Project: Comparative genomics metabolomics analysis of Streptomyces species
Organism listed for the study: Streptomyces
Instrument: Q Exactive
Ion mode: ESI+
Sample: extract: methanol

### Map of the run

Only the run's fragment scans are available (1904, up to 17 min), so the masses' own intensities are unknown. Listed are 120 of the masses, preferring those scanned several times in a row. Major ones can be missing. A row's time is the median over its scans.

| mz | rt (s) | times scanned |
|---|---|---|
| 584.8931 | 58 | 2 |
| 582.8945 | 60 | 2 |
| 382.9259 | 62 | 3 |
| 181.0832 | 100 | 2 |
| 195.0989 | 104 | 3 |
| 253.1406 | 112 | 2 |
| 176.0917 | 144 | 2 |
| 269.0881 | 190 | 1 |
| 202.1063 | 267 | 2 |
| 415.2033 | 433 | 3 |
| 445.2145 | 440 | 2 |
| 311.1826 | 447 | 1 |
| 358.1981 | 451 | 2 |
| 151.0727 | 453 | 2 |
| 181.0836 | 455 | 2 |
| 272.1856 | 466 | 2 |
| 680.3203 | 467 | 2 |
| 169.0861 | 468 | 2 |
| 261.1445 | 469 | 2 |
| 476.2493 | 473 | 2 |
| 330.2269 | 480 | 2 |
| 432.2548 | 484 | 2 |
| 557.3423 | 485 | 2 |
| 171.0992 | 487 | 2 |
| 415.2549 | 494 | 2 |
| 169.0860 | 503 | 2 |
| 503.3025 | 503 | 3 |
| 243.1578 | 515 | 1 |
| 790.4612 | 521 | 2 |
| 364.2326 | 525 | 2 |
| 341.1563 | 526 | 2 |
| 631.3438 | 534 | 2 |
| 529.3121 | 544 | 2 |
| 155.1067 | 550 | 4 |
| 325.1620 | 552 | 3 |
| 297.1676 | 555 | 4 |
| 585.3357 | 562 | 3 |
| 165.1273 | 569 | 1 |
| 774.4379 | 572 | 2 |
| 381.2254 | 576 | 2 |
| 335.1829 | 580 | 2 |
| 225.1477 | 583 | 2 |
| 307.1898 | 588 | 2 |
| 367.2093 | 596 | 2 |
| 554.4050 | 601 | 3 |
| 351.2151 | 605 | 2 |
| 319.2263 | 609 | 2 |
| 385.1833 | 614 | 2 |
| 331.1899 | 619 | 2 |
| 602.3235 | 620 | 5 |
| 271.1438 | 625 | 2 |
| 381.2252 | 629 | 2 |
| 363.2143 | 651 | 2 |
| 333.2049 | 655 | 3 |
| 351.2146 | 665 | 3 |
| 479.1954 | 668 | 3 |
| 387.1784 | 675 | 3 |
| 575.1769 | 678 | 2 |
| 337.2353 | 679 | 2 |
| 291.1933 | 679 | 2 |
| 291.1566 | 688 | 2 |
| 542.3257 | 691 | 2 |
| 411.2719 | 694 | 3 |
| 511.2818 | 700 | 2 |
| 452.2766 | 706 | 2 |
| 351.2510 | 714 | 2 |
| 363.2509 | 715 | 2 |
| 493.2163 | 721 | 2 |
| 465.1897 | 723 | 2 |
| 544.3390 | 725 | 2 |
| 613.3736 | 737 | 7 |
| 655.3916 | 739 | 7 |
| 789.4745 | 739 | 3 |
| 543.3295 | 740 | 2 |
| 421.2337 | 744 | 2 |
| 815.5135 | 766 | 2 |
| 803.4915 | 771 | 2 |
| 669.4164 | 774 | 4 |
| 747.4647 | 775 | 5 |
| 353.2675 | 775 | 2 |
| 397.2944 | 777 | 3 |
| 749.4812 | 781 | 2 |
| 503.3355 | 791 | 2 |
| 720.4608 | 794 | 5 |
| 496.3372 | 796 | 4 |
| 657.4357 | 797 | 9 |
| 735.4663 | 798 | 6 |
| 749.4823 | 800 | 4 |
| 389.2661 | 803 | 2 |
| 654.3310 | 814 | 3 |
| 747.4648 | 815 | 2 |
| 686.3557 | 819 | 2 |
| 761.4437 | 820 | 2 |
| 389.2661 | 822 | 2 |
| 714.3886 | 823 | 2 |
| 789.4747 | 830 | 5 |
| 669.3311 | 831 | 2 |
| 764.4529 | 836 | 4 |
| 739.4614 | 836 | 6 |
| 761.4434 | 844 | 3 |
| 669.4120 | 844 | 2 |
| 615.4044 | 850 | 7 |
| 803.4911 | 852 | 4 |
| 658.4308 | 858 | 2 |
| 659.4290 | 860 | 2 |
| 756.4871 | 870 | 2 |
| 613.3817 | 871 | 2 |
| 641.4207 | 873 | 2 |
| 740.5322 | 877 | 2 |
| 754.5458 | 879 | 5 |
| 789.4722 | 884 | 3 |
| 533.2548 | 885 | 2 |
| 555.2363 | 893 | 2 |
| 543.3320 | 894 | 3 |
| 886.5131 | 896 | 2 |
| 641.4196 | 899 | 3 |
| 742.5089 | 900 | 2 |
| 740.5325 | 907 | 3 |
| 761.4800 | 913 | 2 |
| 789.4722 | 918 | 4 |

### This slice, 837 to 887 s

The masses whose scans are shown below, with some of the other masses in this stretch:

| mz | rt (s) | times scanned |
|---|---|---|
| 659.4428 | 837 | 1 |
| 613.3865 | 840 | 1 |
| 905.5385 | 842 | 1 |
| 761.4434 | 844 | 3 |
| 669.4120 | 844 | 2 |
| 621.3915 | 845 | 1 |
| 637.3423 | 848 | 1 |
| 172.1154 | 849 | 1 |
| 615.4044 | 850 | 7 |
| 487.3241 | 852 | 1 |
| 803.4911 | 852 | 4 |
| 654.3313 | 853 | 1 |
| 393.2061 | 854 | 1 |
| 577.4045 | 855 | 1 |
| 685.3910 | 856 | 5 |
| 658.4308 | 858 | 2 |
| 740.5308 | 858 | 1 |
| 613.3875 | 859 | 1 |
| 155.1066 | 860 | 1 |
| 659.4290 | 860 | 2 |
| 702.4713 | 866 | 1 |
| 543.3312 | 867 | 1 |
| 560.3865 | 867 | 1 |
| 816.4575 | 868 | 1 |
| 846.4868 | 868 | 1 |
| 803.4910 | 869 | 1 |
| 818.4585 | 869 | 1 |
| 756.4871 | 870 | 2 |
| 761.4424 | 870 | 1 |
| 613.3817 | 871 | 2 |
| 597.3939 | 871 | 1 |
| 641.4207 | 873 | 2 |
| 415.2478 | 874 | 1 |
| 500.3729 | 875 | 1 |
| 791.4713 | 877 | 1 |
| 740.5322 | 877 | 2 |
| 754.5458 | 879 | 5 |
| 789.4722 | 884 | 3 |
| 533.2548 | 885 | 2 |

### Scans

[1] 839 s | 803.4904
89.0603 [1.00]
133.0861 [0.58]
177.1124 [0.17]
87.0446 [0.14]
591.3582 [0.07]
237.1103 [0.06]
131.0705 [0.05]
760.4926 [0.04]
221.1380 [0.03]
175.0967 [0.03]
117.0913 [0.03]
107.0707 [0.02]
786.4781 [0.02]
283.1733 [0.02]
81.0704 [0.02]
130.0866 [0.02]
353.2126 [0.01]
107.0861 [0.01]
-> Ion C43H72NaO12+, likely [M+Na]+ of C43H72O12; structure open. Another ion of the same compound would help confirm this. Confidence 0.84.

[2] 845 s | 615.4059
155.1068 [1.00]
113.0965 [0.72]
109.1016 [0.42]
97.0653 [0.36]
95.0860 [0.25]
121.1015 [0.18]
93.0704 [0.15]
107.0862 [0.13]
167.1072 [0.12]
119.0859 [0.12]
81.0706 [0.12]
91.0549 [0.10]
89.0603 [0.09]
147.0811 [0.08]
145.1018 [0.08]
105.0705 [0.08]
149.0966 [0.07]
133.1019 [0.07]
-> Fragment formulas: 155.1068 C9H15O2+, 113.0965 C7H13O+, 109.1016 C8H13+. Ion C40H55O5+, likely [M+H]+ of C40H54O5; structure open. Confidence 0.77.

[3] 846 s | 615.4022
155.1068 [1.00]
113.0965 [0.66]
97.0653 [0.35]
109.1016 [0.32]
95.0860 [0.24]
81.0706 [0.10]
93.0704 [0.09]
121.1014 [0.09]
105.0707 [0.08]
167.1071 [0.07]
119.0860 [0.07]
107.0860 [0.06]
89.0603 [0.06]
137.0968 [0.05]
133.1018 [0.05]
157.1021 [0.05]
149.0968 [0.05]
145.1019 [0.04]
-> Fragment formulas: 155.1068 C9H15O2+, 113.0965 C7H13O+. Ion C40H55O5+, likely [M+H]+ of C40H54O5; structure open. Confidence 0.77.

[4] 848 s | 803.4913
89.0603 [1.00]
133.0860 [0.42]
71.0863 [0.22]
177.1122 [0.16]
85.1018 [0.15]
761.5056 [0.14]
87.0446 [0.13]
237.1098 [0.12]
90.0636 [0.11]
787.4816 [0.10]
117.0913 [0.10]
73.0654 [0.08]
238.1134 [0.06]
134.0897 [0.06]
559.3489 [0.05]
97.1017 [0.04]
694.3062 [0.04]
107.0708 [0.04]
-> Ion C43H72NaO12+, likely [M+Na]+ of C43H72O12; structure open. Another ion of the same compound would help confirm this. Confidence 0.77.

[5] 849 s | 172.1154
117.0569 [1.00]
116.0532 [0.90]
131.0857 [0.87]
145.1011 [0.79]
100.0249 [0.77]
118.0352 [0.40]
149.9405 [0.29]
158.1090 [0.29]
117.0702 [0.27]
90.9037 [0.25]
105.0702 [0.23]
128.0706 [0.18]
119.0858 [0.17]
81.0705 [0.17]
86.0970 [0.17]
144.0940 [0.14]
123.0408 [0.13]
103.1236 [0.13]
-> Precursor loses C4H8 to 116.0532. Best ion formula, uncertain: C9H18NS+. This spectrum alone may not be enough to confirm it. Some main peaks are unassigned, so the spectrum may be mixed.

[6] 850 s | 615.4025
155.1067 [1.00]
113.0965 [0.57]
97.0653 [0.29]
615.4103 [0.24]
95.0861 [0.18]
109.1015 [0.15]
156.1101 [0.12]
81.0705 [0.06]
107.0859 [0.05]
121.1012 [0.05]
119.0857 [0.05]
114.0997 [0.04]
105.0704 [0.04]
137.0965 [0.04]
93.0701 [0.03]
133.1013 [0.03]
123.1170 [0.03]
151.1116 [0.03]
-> Peaks explained: 155.1067 C9H15O2+, 113.0965 C7H13O+, 97.0653 C6H9O+. Best ion formula, uncertain: C40H55O5+. Confidence 0.77.

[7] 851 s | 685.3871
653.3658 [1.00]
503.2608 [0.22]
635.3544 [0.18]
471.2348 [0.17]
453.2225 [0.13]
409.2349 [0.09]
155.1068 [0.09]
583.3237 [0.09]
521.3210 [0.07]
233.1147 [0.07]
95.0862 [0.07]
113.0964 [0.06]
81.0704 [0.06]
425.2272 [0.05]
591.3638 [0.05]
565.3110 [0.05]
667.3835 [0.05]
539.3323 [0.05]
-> By mass alone: 155.1068 C9H15O2+, 113.0964 C7H13O+, 95.0862 C7H11+, 81.0704 C6H9+.

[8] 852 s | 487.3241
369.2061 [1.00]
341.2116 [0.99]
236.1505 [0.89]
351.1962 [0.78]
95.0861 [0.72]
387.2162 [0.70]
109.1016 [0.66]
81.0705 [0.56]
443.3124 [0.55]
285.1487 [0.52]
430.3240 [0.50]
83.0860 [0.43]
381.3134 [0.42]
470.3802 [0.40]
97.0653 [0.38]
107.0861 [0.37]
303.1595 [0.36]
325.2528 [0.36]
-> By mass alone: 109.1016 C8H13+, 97.0653 C6H9O+, 95.0861 C7H11+, 83.0860 C6H11+, 81.0705 C6H9+.

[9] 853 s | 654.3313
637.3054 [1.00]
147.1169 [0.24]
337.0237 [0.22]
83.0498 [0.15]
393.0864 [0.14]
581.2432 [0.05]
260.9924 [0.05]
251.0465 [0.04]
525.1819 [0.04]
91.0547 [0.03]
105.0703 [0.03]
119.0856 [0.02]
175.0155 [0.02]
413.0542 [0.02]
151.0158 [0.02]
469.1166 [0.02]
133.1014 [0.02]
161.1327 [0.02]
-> Precursor loses NH3 to 637.3054. Fragment formulas: 637.3054 C33H51O8P2+, 581.2432 C29H43O8P2+, 393.0864 C15H23O8P2+, 337.0237 C11H15O8P2+, 147.1169 C11H15+, 83.0498 C5H7O+. [M+NH4]+ of C33H50O8P2; best candidate, uncertain: CC(C)(C)c1ccc(OP2(=O)OCC3(CO2)COP(=O)(Oc2ccc(C(C)(C)C)cc2C(C)(C)C)OC3)c(C(C)(C)C)c1. Confidence 0.60.
Possible structures for C33H50O8P2 [M+NH4]+ (probability):
- 60% CC(C)(C)c1ccc(OP2(=O)OCC3(CO2)COP(=O)(Oc2ccc(C(C)(C)C)cc2C(C)(C)C)OC3)c(C(C)(C)C)c1
- 40% not listed

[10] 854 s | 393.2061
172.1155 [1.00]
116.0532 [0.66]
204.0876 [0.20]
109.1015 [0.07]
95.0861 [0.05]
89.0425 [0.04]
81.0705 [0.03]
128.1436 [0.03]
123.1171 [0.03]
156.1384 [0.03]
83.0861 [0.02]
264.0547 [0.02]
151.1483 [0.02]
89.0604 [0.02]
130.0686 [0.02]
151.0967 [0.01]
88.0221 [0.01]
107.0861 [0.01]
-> Assigned ions: 204.0876 C9H18NS2+, 172.1155 C9H18NS+, 116.0532 C5H10NS+, 109.1015 C8H13+, 95.0861 C7H11+, 89.0425 C4H9S+. Ion C18H37N2OS3+, likely [M+H]+ of C18H36N2OS3; structure open. Confidence 0.74.
Possible structures for C18H36N2OS3 [M+H]+ (probability):
- 10% CCCCN(CCCC)C(=O)SSC(=S)N(CCCC)CCCC (in silico)
- 5% CCCCN(CCCC)C(=S)S(=O)C(=S)N(CCCC)CCCC (in silico)
- 85% not listed

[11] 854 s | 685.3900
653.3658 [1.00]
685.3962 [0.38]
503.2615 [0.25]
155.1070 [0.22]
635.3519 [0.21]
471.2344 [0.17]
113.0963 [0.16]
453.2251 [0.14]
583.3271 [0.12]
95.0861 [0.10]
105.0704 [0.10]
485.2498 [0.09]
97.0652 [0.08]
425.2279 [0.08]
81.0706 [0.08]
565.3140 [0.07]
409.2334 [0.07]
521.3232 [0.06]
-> Precursor loses CH4O to 653.3658. By mass alone: 155.1070 C9H15O2+, 113.0963 C7H13O+, 105.0704 C8H9+, 97.0652 C6H9O+, 95.0861 C7H11+.

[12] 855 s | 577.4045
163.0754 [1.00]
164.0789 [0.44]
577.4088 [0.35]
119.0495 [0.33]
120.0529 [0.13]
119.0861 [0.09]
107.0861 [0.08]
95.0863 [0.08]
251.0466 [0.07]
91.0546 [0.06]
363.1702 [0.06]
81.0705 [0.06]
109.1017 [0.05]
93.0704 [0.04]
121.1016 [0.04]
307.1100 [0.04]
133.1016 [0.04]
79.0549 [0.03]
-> By mass alone: 119.0861 C9H11+, 107.0861 C8H11+, 95.0863 C7H11+, 91.0546 C7H7+, 81.0705 C6H9+.

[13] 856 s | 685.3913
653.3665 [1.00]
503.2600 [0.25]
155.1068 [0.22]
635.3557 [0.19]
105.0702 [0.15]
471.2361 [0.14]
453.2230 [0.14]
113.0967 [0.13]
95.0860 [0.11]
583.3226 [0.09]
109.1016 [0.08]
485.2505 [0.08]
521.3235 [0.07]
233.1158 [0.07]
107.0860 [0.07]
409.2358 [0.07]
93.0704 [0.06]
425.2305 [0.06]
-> Precursor loses CH4O to 653.3665. Best ion formula, uncertain: C37H58NaO10+. A better scan would help confirm this. Confidence 0.72.

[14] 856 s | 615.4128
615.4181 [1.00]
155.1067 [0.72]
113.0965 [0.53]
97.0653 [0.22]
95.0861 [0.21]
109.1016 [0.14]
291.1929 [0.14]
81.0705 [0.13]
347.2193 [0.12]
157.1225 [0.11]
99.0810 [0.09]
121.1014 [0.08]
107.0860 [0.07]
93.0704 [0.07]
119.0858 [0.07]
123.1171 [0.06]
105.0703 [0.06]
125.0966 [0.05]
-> By mass alone: 155.1067 C9H15O2+, 113.0965 C7H13O+, 109.1016 C8H13+, 97.0653 C6H9O+, 95.0861 C7H11+.

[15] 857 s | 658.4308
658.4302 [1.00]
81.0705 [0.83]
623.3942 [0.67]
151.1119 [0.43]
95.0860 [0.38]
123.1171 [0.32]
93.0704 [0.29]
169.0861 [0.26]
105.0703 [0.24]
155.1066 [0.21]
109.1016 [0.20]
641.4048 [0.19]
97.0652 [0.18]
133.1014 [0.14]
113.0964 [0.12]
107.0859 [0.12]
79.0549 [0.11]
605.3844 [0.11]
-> Precursor loses NH3 to 641.4048, H2O + NH3 to 623.3942. Fragments: 623.3942 C38H55O7+, 151.1119 C10H15O+, 81.0705 C6H9+. Best ion formula, uncertain: C38H60NO8+. Confidence 0.63.

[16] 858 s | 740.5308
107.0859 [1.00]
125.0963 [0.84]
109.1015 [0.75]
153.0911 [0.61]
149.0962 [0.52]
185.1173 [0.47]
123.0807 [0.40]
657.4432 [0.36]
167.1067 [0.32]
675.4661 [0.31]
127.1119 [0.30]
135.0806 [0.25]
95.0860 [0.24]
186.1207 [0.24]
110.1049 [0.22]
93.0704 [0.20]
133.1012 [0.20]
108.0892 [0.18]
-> Fragments: 153.0911 C9H13O2+, 125.0963 C8H13O+, 109.1015 C8H13+, 107.0859 C8H11+. [M+NH4]+ of C41H70O10; a weak lead is Nigericin, (28S)-, COC1CC(CC2CCC(C)C(C(C)C(C)=O)O2)OC2(OC(C)(C3CCC(C)(C4OC(C5OC(O)(CO)C(C)CC5C)CC4C)O3)CC2C)C1C or something close to it. Confidence 0.52.
Possible structures for C41H70O10 [M+NH4]+ (probability):
- 10% Nigericin, (28S)-, COC1CC(CC2CCC(C)C(C(C)C(C)=O)O2)OC2(OC(C)(C3CCC(C)(C4OC(C5OC(O)(CO)C(C)CC5C)CC4C)O3)CC2C)C1C
- 3% Grisorixin methyl ester, COC(=O)C(C)C1OC(CC2CC(OC)C(C)C3(O2)OC(C)(C2CCC(C)(C4OC(C5OC(C)(O)C(C)CC5C)CC4C)O2)CC3C)CCC1C
- 87% not listed

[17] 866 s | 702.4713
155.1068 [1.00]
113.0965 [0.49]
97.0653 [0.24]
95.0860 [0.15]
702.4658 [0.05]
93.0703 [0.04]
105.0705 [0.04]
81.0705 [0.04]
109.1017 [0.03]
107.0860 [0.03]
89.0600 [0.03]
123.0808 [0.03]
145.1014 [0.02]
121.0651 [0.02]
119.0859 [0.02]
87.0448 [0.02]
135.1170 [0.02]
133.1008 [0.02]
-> By mass alone: 155.1068 C9H15O2+, 113.0965 C7H13O+, 97.0653 C6H9O+, 95.0860 C7H11+. Ranked ion formulas (unconfirmed): C36H68N3O8S+, score 0.09; C44H64NO6+, score 0.09.

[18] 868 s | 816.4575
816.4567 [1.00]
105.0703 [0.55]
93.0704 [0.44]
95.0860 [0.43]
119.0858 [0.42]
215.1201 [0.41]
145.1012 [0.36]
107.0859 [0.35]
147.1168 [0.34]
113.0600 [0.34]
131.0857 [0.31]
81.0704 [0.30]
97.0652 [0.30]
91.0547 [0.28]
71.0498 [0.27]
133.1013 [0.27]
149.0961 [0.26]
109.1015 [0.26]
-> By mass alone: 145.1012 C11H13+, 119.0858 C9H11+, 105.0703 C8H9+, 95.0860 C7H11+, 93.0704 C7H9+.

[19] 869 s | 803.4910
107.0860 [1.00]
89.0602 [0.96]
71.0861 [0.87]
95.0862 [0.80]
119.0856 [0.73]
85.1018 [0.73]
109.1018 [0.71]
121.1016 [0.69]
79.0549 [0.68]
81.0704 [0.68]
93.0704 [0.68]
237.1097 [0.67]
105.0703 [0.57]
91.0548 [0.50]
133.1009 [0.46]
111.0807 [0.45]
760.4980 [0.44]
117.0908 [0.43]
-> Ion C43H72NaO12+, likely [M+Na]+ of C43H72O12; structure open. Another ion of the same compound would help confirm this. Confidence 0.79.

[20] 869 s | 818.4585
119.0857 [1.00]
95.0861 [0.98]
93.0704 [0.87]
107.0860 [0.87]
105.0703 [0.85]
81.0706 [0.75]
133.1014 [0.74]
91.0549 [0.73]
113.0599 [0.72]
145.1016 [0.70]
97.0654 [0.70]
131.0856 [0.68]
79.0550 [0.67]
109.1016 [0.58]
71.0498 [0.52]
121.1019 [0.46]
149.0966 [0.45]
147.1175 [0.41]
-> By mass alone: 119.0857 C9H11+, 107.0860 C8H11+, 105.0703 C8H9+, 95.0861 C7H11+, 93.0704 C7H9+.

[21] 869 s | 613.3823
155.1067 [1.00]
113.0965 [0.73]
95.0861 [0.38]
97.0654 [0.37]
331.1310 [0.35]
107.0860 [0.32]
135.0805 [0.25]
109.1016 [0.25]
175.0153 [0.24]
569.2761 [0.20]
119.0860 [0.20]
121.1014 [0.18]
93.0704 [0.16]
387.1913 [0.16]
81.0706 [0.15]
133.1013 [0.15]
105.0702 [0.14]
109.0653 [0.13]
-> By mass alone: 155.1067 C9H15O2+, 113.0965 C7H13O+, 107.0860 C8H11+, 97.0654 C6H9O+, 95.0861 C7H11+. Ranked ion formulas (unconfirmed): C33H54N2NaO7+, score 0.13.

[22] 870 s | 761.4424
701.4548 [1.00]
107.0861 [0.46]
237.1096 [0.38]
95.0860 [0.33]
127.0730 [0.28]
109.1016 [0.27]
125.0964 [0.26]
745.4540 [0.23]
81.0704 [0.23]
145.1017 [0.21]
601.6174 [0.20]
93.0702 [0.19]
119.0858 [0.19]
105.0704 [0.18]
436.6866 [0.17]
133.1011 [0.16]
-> Best ion formula, uncertain: C40H66NaO12+. Another ion of the same compound would help confirm this. Confidence 0.74.

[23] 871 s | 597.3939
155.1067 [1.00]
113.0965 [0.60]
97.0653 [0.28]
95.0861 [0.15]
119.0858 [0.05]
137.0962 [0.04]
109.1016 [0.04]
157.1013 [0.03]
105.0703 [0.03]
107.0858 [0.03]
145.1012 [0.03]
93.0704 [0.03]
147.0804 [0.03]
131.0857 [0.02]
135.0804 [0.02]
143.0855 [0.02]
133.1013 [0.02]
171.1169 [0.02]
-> Ranked ion formulas (unconfirmed): C40H53O4+, score 0.84. Top candidate: [M+H]+ of C40H52O4. Under C40H53O4+: assigned product ions: 155.1067 C9H15O2+, 113.0965 C7H13O+.

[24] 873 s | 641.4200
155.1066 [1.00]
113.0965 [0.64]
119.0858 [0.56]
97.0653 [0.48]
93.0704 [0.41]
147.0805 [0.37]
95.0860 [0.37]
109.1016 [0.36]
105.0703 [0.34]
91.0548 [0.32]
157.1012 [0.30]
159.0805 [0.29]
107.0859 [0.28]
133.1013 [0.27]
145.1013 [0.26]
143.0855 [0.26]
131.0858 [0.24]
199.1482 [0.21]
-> Assigned product ions: 155.1066 C9H15O2+, 119.0858 C9H11+, 113.0965 C7H13O+. [M+H]+ of C42H56O5; a weak lead is Crassostreaxanthin A acetate, CC(=O)CC1CC(C)C(C)(CC(=O)C(C)=CC=CC(C)=CC=CC=C(C)C=CC=C(C)C#CC2=C(C)CC(OC(C)=O)CC2(C)C)O1 or something close to it. Confidence 0.52. Class: Prenol lipids.
Possible structures (probability):
- 29% Crassostreaxanthin A acetate, CC(=O)CC1CC(C)C(C)(CC(=O)C(C)=CC=CC(C)=CC=CC=C(C)C=CC=C(C)C#CC2=C(C)CC(OC(C)=O)CC2(C)C)O1 as [M+H]+
- 5% Fucoxanthin, CC(=O)OC1CC(C)(C)C(=C=CC(C)=CC=CC(C)=CC=CC=C(C)C=CC=C(C)C(=O)CC23OC2(C)CC(O)CC3(C)C)C(C)(O)C1 as [M+H-H2O]+
- 3% CC(=O)CC(O)CC(C)=C(C)CC(=O)C(C)=CC=CC(C)=CC=CC=C(C)C=CC=C(C)C#CC1=C(C)CC(OC(C)=O)CC1(C)C as [M+H]+
- 63% not listed

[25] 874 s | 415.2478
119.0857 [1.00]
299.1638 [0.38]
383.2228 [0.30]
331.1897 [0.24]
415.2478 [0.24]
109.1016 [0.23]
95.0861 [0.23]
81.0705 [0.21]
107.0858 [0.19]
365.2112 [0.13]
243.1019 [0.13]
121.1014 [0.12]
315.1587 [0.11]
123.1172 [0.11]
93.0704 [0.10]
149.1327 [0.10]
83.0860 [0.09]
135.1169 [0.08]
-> Precursor loses CH4O to 383.2228. Best ion formula, uncertain: C25H35O5+. A better scan would help confirm this. Confidence 0.82.

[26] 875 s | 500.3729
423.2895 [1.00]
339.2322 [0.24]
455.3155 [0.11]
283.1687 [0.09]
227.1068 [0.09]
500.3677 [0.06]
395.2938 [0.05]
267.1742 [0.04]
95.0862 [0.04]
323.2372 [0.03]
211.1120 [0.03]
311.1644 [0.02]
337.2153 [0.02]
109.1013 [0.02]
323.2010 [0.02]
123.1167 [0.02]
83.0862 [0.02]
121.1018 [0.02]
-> Precursor loses C2H7N to 455.3155. Fragments: 455.3155 C29H43O4+, 423.2895 C28H39O3+, 339.2322 C23H31O2+, 227.1068 C15H15O2+. Ion C31H50NO4+, likely [M+NH4]+ of C31H46O4; structure open. Confidence 0.78.

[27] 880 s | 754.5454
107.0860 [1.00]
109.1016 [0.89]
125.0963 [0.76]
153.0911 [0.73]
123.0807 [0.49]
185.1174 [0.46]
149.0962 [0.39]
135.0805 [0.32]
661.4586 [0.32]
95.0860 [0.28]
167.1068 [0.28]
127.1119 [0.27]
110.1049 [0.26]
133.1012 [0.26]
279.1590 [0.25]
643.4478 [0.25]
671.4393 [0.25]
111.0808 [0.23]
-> Assigned product ions: 185.1174 C10H17O3+, 153.0911 C9H13O2+, 125.0963 C8H13O+, 123.0807 C8H11O+, 109.1016 C8H13+, 107.0860 C8H11+. Ion C42H76NO10+, likely [M+NH4]+ of C42H72O10; structure open. Confidence 0.79.

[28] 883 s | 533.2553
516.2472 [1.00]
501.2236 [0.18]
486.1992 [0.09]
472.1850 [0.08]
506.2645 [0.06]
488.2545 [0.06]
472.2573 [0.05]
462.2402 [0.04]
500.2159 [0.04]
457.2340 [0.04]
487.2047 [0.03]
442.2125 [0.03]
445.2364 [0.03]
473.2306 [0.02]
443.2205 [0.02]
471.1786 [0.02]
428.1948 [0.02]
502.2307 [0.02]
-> Best ion formula, uncertain: C33H33N4O3+. A better scan would help confirm this.

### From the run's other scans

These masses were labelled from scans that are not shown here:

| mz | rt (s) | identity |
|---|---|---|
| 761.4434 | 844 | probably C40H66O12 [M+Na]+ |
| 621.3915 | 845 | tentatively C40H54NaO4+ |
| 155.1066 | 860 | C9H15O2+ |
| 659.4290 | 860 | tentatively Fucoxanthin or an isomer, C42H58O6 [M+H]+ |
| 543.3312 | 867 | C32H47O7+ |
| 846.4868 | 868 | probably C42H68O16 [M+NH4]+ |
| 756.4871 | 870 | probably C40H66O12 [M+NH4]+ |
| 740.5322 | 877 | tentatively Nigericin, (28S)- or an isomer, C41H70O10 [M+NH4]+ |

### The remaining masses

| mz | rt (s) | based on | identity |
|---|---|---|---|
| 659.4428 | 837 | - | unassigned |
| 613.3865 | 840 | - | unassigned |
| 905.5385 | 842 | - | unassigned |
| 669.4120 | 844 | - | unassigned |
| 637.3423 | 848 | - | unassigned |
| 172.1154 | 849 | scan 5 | tentatively C9H18NS+ (the spectrum may be mixed) |
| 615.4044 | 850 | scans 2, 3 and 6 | probably C40H54O5 [M+H]+ |
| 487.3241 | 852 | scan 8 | unassigned |
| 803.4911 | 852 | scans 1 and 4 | probably C43H72O12 [M+Na]+ |
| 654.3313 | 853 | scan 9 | tentatively CC(C)(C)c1ccc(OP2(=O)OCC3(CO2)COP(=O)(Oc2ccc(C(C)(C)C)cc2C(C)(C)C)OC3)c(C(C)(C)C)c1, C33H50O8P2 [M+NH4]+, usually a lab contaminant |
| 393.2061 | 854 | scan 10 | probably C18H36N2OS3 [M+H]+ |
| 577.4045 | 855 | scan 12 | unassigned |
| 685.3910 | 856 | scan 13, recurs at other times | tentatively C37H58NaO10+ (perhaps background, or a peak's tail) |
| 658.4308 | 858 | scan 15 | tentatively C38H60NO8+ |
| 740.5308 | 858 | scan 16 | tentatively Nigericin, (28S)- or an isomer, C41H70O10 [M+NH4]+ |
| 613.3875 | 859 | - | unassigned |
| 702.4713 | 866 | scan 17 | unassigned |
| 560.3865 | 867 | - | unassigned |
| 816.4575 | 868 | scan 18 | unassigned |
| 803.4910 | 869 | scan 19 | probably C43H72O12 [M+Na]+ |
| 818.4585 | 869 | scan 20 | unassigned |
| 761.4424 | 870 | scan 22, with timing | probably [M+Na]+ of the molecule that gives 756.4871 (C40H66O12) |
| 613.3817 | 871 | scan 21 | unassigned |
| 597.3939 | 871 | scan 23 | unassigned |
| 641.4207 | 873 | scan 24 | tentatively Crassostreaxanthin A acetate or an isomer, C42H56O5 [M+H]+ |
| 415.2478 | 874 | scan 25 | tentatively C25H35O5+ |
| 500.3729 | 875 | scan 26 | probably C31H46O4 [M+NH4]+ |
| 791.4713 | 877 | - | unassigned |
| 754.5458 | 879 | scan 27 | probably C42H72O10 [M+NH4]+ |
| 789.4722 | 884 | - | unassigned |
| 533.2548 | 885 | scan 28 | tentatively C33H33N4O3+ |

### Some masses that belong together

- At 870 s, 2 masses probably come from one molecule, C40H66O12: 756.4871 [M+NH4]+ and 761.4424 [M+Na]+.